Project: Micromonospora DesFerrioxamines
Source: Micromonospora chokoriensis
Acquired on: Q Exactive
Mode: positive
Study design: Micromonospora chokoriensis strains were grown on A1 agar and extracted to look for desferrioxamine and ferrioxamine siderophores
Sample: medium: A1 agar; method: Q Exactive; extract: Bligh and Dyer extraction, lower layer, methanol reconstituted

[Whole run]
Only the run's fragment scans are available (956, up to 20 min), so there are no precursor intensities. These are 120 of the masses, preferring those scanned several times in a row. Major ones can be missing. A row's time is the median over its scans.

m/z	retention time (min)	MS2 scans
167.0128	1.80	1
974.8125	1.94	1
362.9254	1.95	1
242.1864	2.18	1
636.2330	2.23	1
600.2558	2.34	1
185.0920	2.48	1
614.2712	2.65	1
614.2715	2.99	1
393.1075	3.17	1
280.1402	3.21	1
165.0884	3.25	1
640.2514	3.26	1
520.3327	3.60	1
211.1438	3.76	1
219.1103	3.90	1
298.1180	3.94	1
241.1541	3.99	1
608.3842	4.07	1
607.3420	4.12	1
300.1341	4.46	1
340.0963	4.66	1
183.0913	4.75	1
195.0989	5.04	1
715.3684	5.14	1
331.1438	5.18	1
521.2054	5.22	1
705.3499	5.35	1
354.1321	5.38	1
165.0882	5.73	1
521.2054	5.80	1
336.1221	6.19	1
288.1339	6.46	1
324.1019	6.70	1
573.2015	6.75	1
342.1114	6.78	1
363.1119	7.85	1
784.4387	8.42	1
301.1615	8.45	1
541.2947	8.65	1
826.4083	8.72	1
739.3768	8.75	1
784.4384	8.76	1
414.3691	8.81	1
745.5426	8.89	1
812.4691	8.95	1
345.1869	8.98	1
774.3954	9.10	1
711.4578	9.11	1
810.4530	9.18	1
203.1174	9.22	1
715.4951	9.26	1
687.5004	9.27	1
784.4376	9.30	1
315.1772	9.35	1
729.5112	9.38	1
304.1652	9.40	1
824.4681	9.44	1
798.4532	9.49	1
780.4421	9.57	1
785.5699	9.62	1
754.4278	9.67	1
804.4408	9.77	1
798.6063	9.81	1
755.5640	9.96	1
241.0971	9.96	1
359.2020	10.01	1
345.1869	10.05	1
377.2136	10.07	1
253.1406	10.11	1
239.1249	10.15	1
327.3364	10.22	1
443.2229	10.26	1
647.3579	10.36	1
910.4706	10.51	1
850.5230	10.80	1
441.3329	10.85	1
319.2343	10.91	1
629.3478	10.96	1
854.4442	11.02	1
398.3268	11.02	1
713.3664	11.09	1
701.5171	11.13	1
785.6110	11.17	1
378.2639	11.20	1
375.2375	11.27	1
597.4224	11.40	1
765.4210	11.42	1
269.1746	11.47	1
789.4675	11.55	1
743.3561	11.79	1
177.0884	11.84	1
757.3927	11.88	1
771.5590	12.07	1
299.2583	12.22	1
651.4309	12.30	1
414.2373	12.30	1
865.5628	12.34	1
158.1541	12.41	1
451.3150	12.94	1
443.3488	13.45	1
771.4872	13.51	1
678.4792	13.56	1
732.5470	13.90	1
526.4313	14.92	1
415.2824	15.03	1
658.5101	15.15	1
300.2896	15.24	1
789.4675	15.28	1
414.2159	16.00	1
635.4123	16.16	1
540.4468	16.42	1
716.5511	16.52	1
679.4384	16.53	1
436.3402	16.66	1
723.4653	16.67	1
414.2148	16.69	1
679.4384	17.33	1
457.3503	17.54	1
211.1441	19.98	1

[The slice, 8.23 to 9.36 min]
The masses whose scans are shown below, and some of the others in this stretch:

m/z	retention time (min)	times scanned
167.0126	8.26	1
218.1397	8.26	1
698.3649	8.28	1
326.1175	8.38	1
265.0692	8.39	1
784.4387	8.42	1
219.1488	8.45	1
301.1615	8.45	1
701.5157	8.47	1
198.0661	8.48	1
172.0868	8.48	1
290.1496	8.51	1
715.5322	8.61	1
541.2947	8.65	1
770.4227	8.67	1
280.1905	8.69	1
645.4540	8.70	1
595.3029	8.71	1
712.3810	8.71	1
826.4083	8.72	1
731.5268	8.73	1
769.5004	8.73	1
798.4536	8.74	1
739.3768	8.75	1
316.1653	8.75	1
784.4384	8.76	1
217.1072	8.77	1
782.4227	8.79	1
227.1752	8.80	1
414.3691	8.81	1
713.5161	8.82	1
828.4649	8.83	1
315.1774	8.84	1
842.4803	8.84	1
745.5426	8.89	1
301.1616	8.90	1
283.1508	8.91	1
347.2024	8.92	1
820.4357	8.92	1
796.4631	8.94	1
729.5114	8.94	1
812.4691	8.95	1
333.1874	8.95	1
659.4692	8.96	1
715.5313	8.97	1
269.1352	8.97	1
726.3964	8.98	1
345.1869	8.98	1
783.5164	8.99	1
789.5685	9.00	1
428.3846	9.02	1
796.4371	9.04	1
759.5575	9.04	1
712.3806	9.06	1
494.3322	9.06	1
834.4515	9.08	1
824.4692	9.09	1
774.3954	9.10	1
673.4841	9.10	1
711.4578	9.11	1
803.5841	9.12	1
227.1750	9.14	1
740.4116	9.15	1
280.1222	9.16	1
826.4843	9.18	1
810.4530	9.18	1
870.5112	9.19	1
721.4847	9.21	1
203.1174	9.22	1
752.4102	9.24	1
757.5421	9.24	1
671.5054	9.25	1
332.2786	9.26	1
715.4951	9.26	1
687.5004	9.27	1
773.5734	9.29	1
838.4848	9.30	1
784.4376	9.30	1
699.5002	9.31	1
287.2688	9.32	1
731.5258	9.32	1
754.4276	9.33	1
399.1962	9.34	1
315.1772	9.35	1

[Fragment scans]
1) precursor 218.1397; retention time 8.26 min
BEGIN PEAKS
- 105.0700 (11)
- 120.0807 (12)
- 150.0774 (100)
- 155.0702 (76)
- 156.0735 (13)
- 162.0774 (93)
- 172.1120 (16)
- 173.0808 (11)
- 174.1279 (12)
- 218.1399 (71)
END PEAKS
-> Likely formula C11H15N5 ([M+H]+, ion C11H16N5+).
Peak formulas, by exact mass: 218.1399 C11H16N5+ (precursor); 162.0774 C7H8N5+ (loss of C4H8); 150.0774 C6H8N5+ (loss of C5H8); 120.0807 C8H10N+ (loss of C3H6N4); 105.0700 C8H9+
Ranked candidates for C11H15N5 [M+H]+: 9-methyl-N-(3-methylbut-2-enyl)purin-6-amine, CC(C)=CCNc1ncnc2c1ncn2C: 0.40; CC(C)=CCNc1ncnc2c1cnn2C: 0.11; 7-methyl-N-(3-methylbut-2-enyl)purin-6-amine, CC(C)=CCNc1ncnc2ncn(C)c12: 0.05; N-methyl-N-(3-methylbut-2-enyl)-7H-purin-6-amine, CC(C)=CCN(C)c1ncnc2nc[nH]c12: 0.03; something else: 0.41

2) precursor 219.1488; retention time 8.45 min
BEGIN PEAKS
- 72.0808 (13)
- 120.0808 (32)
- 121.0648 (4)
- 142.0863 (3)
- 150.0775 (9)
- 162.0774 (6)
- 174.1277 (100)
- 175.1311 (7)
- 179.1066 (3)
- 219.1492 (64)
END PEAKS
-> Composition C13H19N2O+; not identified further.
Peak formulas, by exact mass: 219.1492 C13H19N2O+ (precursor); 174.1277 C12H16N+ (loss of CH3NO); 120.0808 C8H10N+ (loss of C5H9NO); 72.0808 C4H10N+
Ranked candidates: 3-benzyl-6,6-dimethylpiperazin-2-one, CC1(C)CNC(Cc2ccccc2)C(=O)N1 as [M+H]+: 0.15; 2-[(2-hydroxy-2-phenylethyl)amino]-3-methylbutanamide, CC(C)C(NCC(O)c1ccccc1)C(N)=O as [M+H-H2O]+: 0.04; something else: 0.81

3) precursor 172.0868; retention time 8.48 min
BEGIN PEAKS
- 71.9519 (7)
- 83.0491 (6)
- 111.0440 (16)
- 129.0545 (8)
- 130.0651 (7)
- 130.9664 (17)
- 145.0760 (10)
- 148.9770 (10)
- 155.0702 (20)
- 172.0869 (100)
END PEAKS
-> Neutral losses: HCN to 145.0760. Low-mass fragments fit 145.0760 C9H9N2+, 130.0651 C9H8N+. No formula scored well. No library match.

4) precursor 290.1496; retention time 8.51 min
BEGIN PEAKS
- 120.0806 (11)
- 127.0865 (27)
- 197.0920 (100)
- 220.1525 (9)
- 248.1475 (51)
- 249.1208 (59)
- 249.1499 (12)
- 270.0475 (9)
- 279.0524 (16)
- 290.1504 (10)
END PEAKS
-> Low-mass fragments fit 127.0865 C6H11N2O+, 120.0806 C8H10N+. No formula scored well. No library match.

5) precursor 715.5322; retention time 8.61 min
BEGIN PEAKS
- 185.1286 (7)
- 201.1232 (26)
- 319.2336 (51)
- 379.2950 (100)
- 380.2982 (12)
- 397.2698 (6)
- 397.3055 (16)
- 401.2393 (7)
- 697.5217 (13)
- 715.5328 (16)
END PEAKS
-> Likely formula C36H70N6O8 ([M+H]+, ion C36H71N6O8+). Class: Fatty Acyls.
Peak formulas, by exact mass: 715.5328 C36H71N6O8+ (precursor); 697.5217 C36H69N6O7+ (loss of H2O); 401.2393 C18H33N4O6+; 397.3055 C22H41N2O4+; 397.2698 C21H37N2O5+; 379.2950 C22H39N2O3+; 319.2336 C14H31N4O4+; 201.1232 C9H17N2O3+; 185.1286 C9H17N2O2+
Ranked candidates for C36H70N6O8 [M+H]+: CCCCCCCCCCCCC(=O)N(O)CCCCCNC(=O)CCC(=O)N(O)CCCCCNC(=O)CCC(=O)N(O)CCCCCN: 0.21; CC(C)CCCCCCCCCC(=O)N(O)CCCCCNC(=O)CCC(=O)N(O)CCCCCNC(=O)CCC(=O)N(O)CCCCCN: 0.20; something else: 0.59

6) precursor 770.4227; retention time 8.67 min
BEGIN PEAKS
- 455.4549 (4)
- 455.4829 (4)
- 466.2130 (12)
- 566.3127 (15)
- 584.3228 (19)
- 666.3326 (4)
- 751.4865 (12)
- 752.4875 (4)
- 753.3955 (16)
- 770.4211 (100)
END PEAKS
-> Neutral losses: NH3 to 753.3955. No formula scored well. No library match.

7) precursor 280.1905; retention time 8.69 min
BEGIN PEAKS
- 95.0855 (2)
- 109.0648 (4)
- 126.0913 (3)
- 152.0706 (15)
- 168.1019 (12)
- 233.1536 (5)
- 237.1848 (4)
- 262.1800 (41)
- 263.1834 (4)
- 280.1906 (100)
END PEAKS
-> Likely formula C16H25NO3 ([M+H]+, ion C16H26NO3+).
Peak formulas, by exact mass: 280.1906 C16H26NO3+ (precursor); 262.1800 C16H24NO2+ (loss of H2O); 237.1848 C15H25O2+ (loss of HNCO); 233.1536 C15H21O2+ (loss of CH5NO); 168.1019 C9H14NO2+; 152.0706 C8H10NO2+; 126.0913 C7H12NO+; 109.0648 C7H9O+; 95.0855 C7H11+

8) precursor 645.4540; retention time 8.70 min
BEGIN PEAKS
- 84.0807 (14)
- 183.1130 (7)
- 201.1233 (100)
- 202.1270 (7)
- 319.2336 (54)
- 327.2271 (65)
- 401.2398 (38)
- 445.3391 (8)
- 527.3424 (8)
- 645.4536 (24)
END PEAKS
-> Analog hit: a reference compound | CCCCCCCCCCCCCC(=O)N(O)CCCCCNC(=O)CCC(=O)N(O)CCCCCNC(=O)CCC(=O)N(O)CCCCCN | [M+H]+ | delta -84.0939 | -C6H12. Likely C31H60N6O8, observed as [M+H]+. Suggests C6H12 fewer (shorter chain). Treat the relationship as a lead only.
Peak formulas, by exact mass: 645.4536 C31H61N6O8+ (precursor); 527.3424 C26H47N4O7+; 445.3391 C22H45N4O5+; 401.2398 C18H33N4O6+; 327.2271 C17H31N2O4+; 201.1233 C9H17N2O3+; 183.1130 C9H15N2O2+

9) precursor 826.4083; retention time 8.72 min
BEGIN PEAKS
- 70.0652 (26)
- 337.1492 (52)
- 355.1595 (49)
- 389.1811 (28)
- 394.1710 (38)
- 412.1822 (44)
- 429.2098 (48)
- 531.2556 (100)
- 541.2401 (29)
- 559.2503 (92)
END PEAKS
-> Low-mass fragments fit 70.0652 C4H8N+. No formula scored well. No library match.

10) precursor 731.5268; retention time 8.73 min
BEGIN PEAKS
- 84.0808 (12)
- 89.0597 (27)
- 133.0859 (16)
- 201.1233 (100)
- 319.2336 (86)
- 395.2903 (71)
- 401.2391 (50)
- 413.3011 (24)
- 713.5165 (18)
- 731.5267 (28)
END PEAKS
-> Tentative composition C36H71N6O9+.
Peak formulas, by exact mass: 731.5267 C36H71N6O9+ (precursor); 713.5165 C36H69N6O8+ (loss of H2O); 413.3011 C22H41N2O5+; 401.2391 C18H33N4O6+; 395.2903 C22H39N2O4+; 319.2336 C14H31N4O4+; 201.1233 C9H17N2O3+; 84.0808 C5H10N+

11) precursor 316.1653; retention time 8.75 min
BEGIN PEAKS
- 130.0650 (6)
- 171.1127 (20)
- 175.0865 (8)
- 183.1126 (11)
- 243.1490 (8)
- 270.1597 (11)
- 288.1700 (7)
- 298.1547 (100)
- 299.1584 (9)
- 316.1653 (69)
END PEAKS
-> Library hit: CC(C)CC1NC(=O)C2CC3(O)c4ccccc4NC3N2C1=O; C17H21N3O3; [M+H]+. A positional isomer or stereoisomer could give the same spectrum.
Peak formulas, by exact mass: 316.1653 C17H22N3O3+ (precursor); 298.1547 C17H20N3O2+ (loss of H2O); 288.1700 C16H22N3O2+ (loss of CO); 270.1597 C16H20N3O+ (loss of CH2O2); 243.1490 C15H19N2O+ (loss of C2H3NO2); 183.1126 C9H15N2O2+; 175.0865 C10H11N2O+; 171.1127 C8H15N2O2+; 130.0650 C9H8N+

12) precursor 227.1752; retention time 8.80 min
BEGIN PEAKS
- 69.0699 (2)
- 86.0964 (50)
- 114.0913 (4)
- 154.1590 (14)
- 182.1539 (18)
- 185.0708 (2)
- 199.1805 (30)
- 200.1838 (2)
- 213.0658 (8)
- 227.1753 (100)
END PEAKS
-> Composition C12H23N2O2+; not identified further.
Peak formulas, by exact mass: 227.1753 C12H23N2O2+ (precursor); 199.1805 C11H23N2O+ (loss of CO); 182.1539 C11H20NO+ (loss of CH3NO); 154.1590 C10H20N+ (loss of C2H3NO2); 114.0913 C6H12NO+; 86.0964 C5H12N+

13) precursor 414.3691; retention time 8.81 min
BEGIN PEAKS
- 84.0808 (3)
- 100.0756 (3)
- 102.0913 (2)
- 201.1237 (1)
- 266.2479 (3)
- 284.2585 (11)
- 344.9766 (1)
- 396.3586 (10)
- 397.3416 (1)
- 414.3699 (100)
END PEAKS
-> Composition C23H48N3O3+; not identified further.
Peak formulas, by exact mass: 414.3699 C23H48N3O3+ (precursor); 397.3416 C23H45N2O3+ (loss of NH3); 396.3586 C23H46N3O2+ (loss of H2O); 284.2585 C17H34NO2+; 266.2479 C17H32NO+; 201.1237 C9H17N2O3+; 102.0913 C5H12NO+; 100.0756 C5H10NO+; 84.0808 C5H10N+

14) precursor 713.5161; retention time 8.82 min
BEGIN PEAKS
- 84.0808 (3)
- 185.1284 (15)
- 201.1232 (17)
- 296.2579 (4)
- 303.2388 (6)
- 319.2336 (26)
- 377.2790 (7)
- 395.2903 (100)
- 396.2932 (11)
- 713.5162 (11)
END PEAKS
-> No formula scored well. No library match. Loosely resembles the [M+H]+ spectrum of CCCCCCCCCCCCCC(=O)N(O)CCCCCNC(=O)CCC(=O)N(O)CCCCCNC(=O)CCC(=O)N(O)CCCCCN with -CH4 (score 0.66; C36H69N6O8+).

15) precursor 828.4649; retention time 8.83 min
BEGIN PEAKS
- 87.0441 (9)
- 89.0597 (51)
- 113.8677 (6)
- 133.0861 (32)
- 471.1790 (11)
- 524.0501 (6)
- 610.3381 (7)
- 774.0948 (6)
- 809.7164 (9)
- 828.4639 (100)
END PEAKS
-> Low-mass fragments fit 133.0861 C6H13O3+, 89.0597 C4H9O2+, 87.0441 C4H7O2+. No formula scored well. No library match.

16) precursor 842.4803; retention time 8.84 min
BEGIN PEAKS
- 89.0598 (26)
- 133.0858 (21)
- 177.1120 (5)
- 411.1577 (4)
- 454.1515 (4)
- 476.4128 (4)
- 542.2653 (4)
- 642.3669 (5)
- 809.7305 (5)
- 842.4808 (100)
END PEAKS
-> Low-mass fragments fit 133.0858 C6H13O3+, 89.0598 C4H9O2+. No formula scored well. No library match.

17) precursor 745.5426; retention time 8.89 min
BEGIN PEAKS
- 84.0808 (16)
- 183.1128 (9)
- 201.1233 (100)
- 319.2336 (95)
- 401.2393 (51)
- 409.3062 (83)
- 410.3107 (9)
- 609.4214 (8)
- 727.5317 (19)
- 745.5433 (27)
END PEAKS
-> Likely formula C37H72N6O9 ([M+H]+, ion C37H73N6O9+).
Peak formulas, by exact mass: 745.5433 C37H73N6O9+ (precursor); 727.5317 C37H71N6O8+ (loss of H2O); 401.2393 C18H33N4O6+; 319.2336 C14H31N4O4+; 201.1233 C9H17N2O3+; 183.1128 C9H15N2O2+; 84.0808 C5H10N+

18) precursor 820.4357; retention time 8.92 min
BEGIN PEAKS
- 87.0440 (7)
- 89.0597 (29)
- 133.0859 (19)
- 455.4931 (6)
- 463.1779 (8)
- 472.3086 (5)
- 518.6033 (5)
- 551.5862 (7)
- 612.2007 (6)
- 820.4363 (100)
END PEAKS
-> Low-mass fragments fit 133.0859 C6H13O3+, 89.0597 C4H9O2+, 87.0440 C4H7O2+. No formula scored well. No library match.

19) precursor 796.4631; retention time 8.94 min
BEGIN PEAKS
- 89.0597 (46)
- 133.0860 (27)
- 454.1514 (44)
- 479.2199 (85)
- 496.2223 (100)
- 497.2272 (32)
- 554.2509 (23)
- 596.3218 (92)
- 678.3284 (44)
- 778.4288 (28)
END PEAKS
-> Low-mass fragments fit 133.0860 C6H13O3+, 89.0597 C4H9O2+. No formula scored well. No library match.

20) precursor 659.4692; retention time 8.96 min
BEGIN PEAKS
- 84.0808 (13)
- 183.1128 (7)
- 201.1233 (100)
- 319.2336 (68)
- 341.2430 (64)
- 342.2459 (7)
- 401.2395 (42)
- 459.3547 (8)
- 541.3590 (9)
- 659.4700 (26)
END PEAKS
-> Likely formula C32H62N6O8 ([M+H]+, ion C32H63N6O8+).
Peak formulas, by exact mass: 659.4700 C32H63N6O8+ (precursor); 541.3590 C27H49N4O7+; 459.3547 C23H47N4O5+; 401.2395 C18H33N4O6+; 341.2430 C18H33N2O4+; 319.2336 C14H31N4O4+; 201.1233 C9H17N2O3+; 183.1128 C9H15N2O2+; 84.0808 C5H10N+

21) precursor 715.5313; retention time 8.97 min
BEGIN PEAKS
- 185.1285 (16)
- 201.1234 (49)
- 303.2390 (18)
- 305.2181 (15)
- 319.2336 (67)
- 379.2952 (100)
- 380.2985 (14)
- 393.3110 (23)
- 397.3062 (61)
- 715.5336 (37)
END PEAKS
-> Likely formula C36H70N6O8 ([M+H]+, ion C36H71N6O8+).
Peak formulas, by exact mass: 715.5336 C36H71N6O8+ (precursor); 397.3062 C22H41N2O4+; 393.3110 C23H41N2O3+; 379.2952 C22H39N2O3+; 319.2336 C14H31N4O4+; 305.2181 C13H29N4O4+; 303.2390 C14H31N4O3+; 201.1234 C9H17N2O3+; 185.1285 C9H17N2O2+
Ranked candidates for C36H70N6O8 [M+H]+: CCCCCCCCCCCCC(=O)N(O)CCCCCNC(=O)CCC(=O)N(O)CCCCCNC(=O)CCC(=O)N(O)CCCCCN: 0.21; CC(C)CCCCCCCCCC(=O)N(O)CCCCCNC(=O)CCC(=O)N(O)CCCCCNC(=O)CCC(=O)N(O)CCCCCN: 0.20; something else: 0.59

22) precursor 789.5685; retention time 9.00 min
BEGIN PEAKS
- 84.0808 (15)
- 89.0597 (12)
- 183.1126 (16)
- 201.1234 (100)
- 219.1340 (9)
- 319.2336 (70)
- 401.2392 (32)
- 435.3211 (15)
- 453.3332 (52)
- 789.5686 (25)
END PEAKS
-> Low-mass fragments fit 89.0597 C4H9O2+, 84.0808 C5H10N+. No formula scored well. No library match.

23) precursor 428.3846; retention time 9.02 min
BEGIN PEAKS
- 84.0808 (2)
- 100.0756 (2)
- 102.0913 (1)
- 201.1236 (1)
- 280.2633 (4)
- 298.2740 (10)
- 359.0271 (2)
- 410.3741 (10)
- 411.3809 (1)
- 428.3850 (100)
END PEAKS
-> Tentative composition C24H50N3O3+.
Peak formulas, by exact mass: 428.3850 C24H50N3O3+ (precursor); 410.3741 C24H48N3O2+ (loss of H2O); 298.2740 C18H36NO2+; 280.2633 C18H34NO+; 201.1236 C9H17N2O3+; 102.0913 C5H12NO+; 100.0756 C5H10NO+; 84.0808 C5H10N+

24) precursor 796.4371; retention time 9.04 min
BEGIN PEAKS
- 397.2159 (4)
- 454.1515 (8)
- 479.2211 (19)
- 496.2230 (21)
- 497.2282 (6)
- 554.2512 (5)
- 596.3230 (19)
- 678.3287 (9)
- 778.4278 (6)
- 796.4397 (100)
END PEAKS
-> Neutral losses: H2O to 778.4278. No formula scored well. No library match.

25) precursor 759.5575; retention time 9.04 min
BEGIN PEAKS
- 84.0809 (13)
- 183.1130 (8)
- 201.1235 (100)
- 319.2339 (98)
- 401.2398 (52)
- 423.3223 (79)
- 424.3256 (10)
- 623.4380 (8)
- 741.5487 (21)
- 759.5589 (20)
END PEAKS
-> Neutral losses: H2O to 741.5487. Low-mass fragments fit 84.0809 C5H10N+. No formula scored well. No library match. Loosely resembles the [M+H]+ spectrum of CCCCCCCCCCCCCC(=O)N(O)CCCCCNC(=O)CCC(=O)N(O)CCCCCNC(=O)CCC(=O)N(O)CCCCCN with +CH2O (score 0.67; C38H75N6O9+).

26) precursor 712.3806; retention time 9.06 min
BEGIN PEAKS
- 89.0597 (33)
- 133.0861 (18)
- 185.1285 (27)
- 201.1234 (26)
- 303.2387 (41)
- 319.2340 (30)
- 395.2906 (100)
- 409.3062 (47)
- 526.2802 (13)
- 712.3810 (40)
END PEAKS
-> Low-mass fragments fit 133.0861 C6H13O3+, 89.0597 C4H9O2+. No formula scored well. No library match.

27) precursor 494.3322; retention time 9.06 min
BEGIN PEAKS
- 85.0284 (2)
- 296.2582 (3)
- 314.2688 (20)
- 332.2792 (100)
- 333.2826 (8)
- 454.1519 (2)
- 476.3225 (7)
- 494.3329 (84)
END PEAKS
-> Likely formula C24H47NO9 ([M+H]+, ion C24H48NO9+).
Peak formulas, by exact mass: 494.3329 C24H48NO9+ (precursor); 476.3225 C24H46NO8+ (loss of H2O); 332.2792 C18H38NO4+; 314.2688 C18H36NO3+

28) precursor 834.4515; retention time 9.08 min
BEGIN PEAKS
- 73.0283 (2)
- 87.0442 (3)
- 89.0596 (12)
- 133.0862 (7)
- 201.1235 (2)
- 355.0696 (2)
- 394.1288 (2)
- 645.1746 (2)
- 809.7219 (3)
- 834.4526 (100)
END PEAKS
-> Low-mass fragments fit 133.0862 C6H13O3+, 89.0596 C4H9O2+, 87.0442 C4H7O2+, 73.0283 C3H5O2+. No formula scored well. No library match.

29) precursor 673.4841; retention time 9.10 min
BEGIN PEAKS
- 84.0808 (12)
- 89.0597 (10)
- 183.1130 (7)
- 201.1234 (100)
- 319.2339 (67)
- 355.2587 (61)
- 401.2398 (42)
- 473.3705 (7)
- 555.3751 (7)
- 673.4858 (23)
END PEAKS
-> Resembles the [M+H]+ spectrum of a known compound (CCCCCCCCCCCCCC(=O)N(O)CCCCCNC(=O)CCC(=O)N(O)CCCCCNC(=O)CCC(=O)N(O)CCCCCN, m/z 729.5484); the precursor differs by -C4H8. So [M+H]+ of C33H64N6O8. Probably C4H8 fewer (shorter chain); the site is not known. The link is tentative.
Peak formulas, by exact mass: 673.4858 C33H65N6O8+ (precursor); 555.3751 C28H51N4O7+; 473.3705 C24H49N4O5+; 401.2398 C18H33N4O6+; 355.2587 C19H35N2O4+; 201.1234 C9H17N2O3+; 183.1130 C9H15N2O2+

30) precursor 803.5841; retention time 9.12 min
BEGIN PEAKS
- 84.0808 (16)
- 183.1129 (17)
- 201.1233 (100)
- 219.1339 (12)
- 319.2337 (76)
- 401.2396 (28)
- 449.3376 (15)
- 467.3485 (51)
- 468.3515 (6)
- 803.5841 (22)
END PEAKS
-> Low-mass fragments fit 84.0808 C5H10N+. No formula scored well. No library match.

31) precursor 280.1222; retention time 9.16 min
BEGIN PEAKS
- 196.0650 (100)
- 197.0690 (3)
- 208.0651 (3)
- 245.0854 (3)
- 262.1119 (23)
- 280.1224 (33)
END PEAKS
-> Likely formula C12H17N5OS ([M+H]+, ion C12H18N5OS+).
Peak formulas, by exact mass: 280.1224 C12H18N5OS+ (precursor); 262.1119 C12H16N5S+ (loss of H2O); 196.0650 C7H10N5S+ (loss of C5H8O)
Ranked candidates for C12H17N5OS [M+H]+: CSc1nc(NCC=C(C)CO)c2c(ncn2C)n1: 0.19; CSc1nc(NCC=C(C)CO)c2ncn(C)c2n1 (in silico): 0.06; CSc1nc(N(C)CC=C(C)CO)c2[nH]cnc2n1 (in silico): 0.04; something else: 0.71

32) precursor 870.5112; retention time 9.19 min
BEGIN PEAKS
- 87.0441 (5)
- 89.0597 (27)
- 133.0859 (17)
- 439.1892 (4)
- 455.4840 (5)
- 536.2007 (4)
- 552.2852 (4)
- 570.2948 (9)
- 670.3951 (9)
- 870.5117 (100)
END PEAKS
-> Low-mass fragments fit 133.0859 C6H13O3+, 89.0597 C4H9O2+, 87.0441 C4H7O2+. No formula scored well. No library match.

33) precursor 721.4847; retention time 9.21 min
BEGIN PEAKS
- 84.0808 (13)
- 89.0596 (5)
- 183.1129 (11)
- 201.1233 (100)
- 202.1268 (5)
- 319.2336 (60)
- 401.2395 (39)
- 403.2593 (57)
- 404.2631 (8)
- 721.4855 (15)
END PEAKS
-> Low-mass fragments fit 89.0596 C4H9O2+, 84.0808 C5H10N+. No formula scored well. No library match. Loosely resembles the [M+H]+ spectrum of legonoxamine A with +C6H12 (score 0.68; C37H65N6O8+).

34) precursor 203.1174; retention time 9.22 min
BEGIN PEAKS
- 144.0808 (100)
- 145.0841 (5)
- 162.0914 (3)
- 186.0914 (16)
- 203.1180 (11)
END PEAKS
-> Likely formula C12H14N2O ([M+H]+, ion C12H15N2O+).
Peak formulas, by exact mass: 203.1180 C12H15N2O+ (precursor); 186.0914 C12H12NO+ (loss of NH3); 144.0808 C10H10N+ (loss of C2H5NO)
Ranked candidates for C12H14N2O [M+H]+: N-Acetyltryptamine, CC(=O)NCCc1c[nH]c2ccccc12: 0.19; something else: 0.81

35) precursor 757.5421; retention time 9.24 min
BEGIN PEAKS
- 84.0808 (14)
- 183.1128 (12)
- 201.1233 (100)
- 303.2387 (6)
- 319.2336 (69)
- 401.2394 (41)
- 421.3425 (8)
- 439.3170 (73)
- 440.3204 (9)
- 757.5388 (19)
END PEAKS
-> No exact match. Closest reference: a known compound, CCCCCCCCCCCCCC(=O)N(O)CCCCCNC(=O)CCC(=O)N(O)CCCCCNC(=O)CCC(=O)N(O)CCCCCN ([M+H]+ 729.5484), shifted by +27.9949 (+CO). Formula C38H72N6O9, [M+H]+. The scaffold is a hypothesis.
Peak formulas, by exact mass: 757.5388 C38H73N6O9+ (precursor); 439.3170 C24H43N2O5+; 401.2394 C18H33N4O6+; 201.1233 C9H17N2O3+; 183.1128 C9H15N2O2+

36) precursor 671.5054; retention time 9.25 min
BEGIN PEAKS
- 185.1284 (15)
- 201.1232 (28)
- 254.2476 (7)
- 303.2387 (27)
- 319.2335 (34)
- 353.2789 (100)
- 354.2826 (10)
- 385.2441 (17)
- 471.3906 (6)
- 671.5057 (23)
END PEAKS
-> No formula scored well. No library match. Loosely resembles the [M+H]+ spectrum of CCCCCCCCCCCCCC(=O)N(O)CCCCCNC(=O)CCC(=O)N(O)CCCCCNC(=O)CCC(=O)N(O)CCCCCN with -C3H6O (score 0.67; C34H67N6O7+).

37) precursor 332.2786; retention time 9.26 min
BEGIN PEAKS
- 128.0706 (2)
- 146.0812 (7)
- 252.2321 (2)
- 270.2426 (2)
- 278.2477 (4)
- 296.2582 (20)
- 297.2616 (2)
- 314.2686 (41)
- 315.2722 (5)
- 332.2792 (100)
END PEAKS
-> Likely formula C18H37NO4 ([M+H]+, ion C18H38NO4+).
Peak formulas, by exact mass: 332.2792 C18H38NO4+ (precursor); 314.2686 C18H36NO3+ (loss of H2O); 296.2582 C18H34NO2+ (loss of 2 H2O); 278.2477 C18H32NO+ (loss of 3 H2O); 270.2426 C16H32NO2+ (loss of C2H6O2); 252.2321 C16H30NO+; 146.0812 C6H12NO3+; 128.0706 C6H10NO2+
Ranked candidates for C18H37NO4 [M+H]+: CCCCCCCCCCCCC(O)C1NC(CO)C(O)C1O: 0.21; batzellaside A, CCCCCCCCCCC(O)CC1CC(O)C(O)C(CO)N1: 0.18; 1-dodecyl-2-(hydroxymethyl)piperidine-3,4,5-triol, CCCCCCCCCCCCN1CC(O)C(O)C(O)C1CO: 0.07; CCCCCCCCCCC(O)CC1NC(CO)C(O)CC1O (in silico): 0.03; something else: 0.51

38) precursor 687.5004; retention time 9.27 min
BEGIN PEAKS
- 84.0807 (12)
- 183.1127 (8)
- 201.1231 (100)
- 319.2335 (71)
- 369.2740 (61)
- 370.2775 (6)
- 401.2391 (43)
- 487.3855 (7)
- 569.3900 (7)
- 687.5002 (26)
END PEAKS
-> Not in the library, but it fragments like a known compound (CCCCCCCCCCCCCC(=O)N(O)CCCCCNC(=O)CCC(=O)N(O)CCCCCNC(=O)CCC(=O)N(O)CCCCCN) offset by -42.0470 = -C3H6. Likely C34H66N6O8, observed as [M+H]+. Probably C3H6 fewer (shorter chain); the site is not known. Treat the relationship as a lead only.
Peak formulas, by exact mass: 687.5002 C34H67N6O8+ (precursor); 569.3900 C29H53N4O7+; 487.3855 C25H51N4O5+; 401.2391 C18H33N4O6+; 369.2740 C20H37N2O4+; 201.1231 C9H17N2O3+; 183.1127 C9H15N2O2+

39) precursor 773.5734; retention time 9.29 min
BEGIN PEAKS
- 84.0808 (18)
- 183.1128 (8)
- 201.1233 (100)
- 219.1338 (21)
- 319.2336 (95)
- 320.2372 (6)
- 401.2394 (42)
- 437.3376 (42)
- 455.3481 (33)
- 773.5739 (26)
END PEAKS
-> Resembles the [M+H]+ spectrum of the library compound (CCCCCCCCCCCCCC(=O)N(O)CCCCCNC(=O)CCC(=O)N(O)CCCCCNC(=O)CCC(=O)N(O)CCCCCN, m/z 729.5484); the precursor differs by +C2H4O. Ion C39H77N6O9+, neutral C39H76N6O9. The formula is firmer than the structure.
Peak formulas, by exact mass: 773.5739 C39H77N6O9+ (precursor); 455.3481 C25H47N2O5+; 401.2394 C18H33N4O6+; 201.1233 C9H17N2O3+; 183.1128 C9H15N2O2+

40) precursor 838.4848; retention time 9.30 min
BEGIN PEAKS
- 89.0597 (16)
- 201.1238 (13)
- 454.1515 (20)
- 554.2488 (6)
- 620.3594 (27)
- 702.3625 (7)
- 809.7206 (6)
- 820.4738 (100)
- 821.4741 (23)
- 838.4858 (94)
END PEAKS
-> Neutral losses: H2O to 820.4738. Low-mass fragments fit 89.0597 C4H9O2+. No formula scored well. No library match.

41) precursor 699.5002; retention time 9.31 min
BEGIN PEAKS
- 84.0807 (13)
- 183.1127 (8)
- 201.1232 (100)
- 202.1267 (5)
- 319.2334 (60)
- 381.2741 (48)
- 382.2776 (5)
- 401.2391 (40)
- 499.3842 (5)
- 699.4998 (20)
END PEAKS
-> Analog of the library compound (CCCCCCCCCCCCCC(=O)N(O)CCCCCNC(=O)CCC(=O)N(O)CCCCCNC(=O)CCC(=O)N(O)CCCCCN); mass difference -30.0470, -C2H6. Likely C35H66N6O8, observed as [M+H]+. The link is tentative.
Peak formulas, by exact mass: 699.4998 C35H67N6O8+ (precursor); 401.2391 C18H33N4O6+; 381.2741 C21H37N2O4+; 201.1232 C9H17N2O3+; 183.1127 C9H15N2O2+

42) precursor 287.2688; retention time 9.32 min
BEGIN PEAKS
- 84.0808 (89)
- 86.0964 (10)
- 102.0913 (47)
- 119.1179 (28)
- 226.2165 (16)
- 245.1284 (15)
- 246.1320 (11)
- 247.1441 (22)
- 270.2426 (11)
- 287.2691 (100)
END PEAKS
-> Likely formula C16H34N2O2 ([M+H]+, ion C16H35N2O2+).
Peak formulas, by exact mass: 287.2691 C16H35N2O2+ (precursor); 270.2426 C16H32NO2+ (loss of NH3); 226.2165 C14H28NO+ (loss of C2H7NO); 119.1179 C5H15N2O+; 102.0913 C5H12NO+; 86.0964 C5H12N+; 84.0808 C5H10N+

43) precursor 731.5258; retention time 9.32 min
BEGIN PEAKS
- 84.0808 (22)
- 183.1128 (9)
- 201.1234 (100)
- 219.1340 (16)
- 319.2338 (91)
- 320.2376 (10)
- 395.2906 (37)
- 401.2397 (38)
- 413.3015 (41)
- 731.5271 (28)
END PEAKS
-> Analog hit: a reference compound | CCCCCCCCCCCCCC(=O)N(O)CCCCCNC(=O)CCC(=O)N(O)CCCCCNC(=O)CCC(=O)N(O)CCCCCN | [M+H]+ | delta +1.9793 | +O -CH2. Likely C36H70N6O9, observed as [M+H]+. Treat the relationship as a lead only.
Peak formulas, by exact mass: 731.5271 C36H71N6O9+ (precursor); 413.3015 C22H41N2O5+; 401.2397 C18H33N4O6+; 201.1234 C9H17N2O3+; 183.1128 C9H15N2O2+

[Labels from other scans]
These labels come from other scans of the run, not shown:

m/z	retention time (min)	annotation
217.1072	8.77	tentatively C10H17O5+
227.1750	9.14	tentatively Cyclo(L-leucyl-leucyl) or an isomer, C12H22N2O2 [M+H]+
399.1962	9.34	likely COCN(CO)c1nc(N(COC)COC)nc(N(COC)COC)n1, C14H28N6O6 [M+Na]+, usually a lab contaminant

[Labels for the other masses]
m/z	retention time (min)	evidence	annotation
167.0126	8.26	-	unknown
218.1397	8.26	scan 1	probably C11H15N5 [M+H]+
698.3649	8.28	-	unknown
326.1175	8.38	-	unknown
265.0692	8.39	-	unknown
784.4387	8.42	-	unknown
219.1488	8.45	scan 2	C13H19N2O+
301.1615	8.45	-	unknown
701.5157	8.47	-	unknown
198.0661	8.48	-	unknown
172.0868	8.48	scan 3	unknown
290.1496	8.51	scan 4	unknown
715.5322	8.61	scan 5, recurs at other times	probably C36H70N6O8 [M+H]+ (perhaps background, or a peak's tail)
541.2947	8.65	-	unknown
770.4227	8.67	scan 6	unknown
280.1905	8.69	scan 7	probably C16H25NO3 [M+H]+
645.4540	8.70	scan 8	probably C31H60N6O8 [M+H]+
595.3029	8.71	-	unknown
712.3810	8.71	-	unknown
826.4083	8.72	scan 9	unknown
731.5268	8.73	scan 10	tentatively C36H71N6O9+
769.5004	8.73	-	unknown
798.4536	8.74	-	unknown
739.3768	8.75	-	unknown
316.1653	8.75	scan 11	putatively CC(C)CC1NC(=O)C2CC3(O)c4ccccc4NC3N2C1=O or an isomer, C17H21N3O3 [M+H]+
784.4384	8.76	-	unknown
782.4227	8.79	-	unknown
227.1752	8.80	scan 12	C12H23N2O2+
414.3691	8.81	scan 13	C23H48N3O3+
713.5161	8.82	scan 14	unknown
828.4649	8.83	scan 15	unknown
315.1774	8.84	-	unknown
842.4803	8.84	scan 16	unknown
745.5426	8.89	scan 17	probably C37H72N6O9 [M+H]+
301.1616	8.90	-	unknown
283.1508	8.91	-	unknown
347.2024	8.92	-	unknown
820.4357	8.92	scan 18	unknown
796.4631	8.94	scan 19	unknown
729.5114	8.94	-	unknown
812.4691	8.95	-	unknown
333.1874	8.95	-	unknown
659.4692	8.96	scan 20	probably C32H62N6O8 [M+H]+
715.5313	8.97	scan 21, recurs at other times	probably C36H70N6O8 [M+H]+ (perhaps background, or a peak's tail)
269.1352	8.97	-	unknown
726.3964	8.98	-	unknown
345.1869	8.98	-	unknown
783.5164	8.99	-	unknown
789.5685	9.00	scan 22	unknown
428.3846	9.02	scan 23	tentatively C24H50N3O3+
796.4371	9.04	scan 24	unknown
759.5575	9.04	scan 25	unknown
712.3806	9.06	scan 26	unknown
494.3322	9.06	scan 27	probably C24H47NO9 [M+H]+
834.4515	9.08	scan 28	unknown
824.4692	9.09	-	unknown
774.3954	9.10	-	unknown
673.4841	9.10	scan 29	probably C33H64N6O8 [M+H]+
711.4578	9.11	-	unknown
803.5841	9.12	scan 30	unknown
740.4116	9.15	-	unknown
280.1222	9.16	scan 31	probably C12H17N5OS [M+H]+
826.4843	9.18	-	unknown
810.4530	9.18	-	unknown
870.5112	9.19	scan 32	unknown
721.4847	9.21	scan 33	unknown
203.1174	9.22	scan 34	probably C12H14N2O [M+H]+
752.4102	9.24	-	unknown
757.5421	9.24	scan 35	probably C38H72N6O9 [M+H]+
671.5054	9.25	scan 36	unknown
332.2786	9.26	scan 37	probably C18H37NO4 [M+H]+
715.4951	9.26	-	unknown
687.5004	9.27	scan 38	probably C34H66N6O8 [M+H]+
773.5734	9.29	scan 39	probably C39H76N6O9 [M+H]+
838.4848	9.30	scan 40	unknown
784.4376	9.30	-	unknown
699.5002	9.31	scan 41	probably C35H66N6O8 [M+H]+
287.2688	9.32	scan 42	probably C16H34N2O2 [M+H]+
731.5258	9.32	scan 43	probably C36H70N6O9 [M+H]+
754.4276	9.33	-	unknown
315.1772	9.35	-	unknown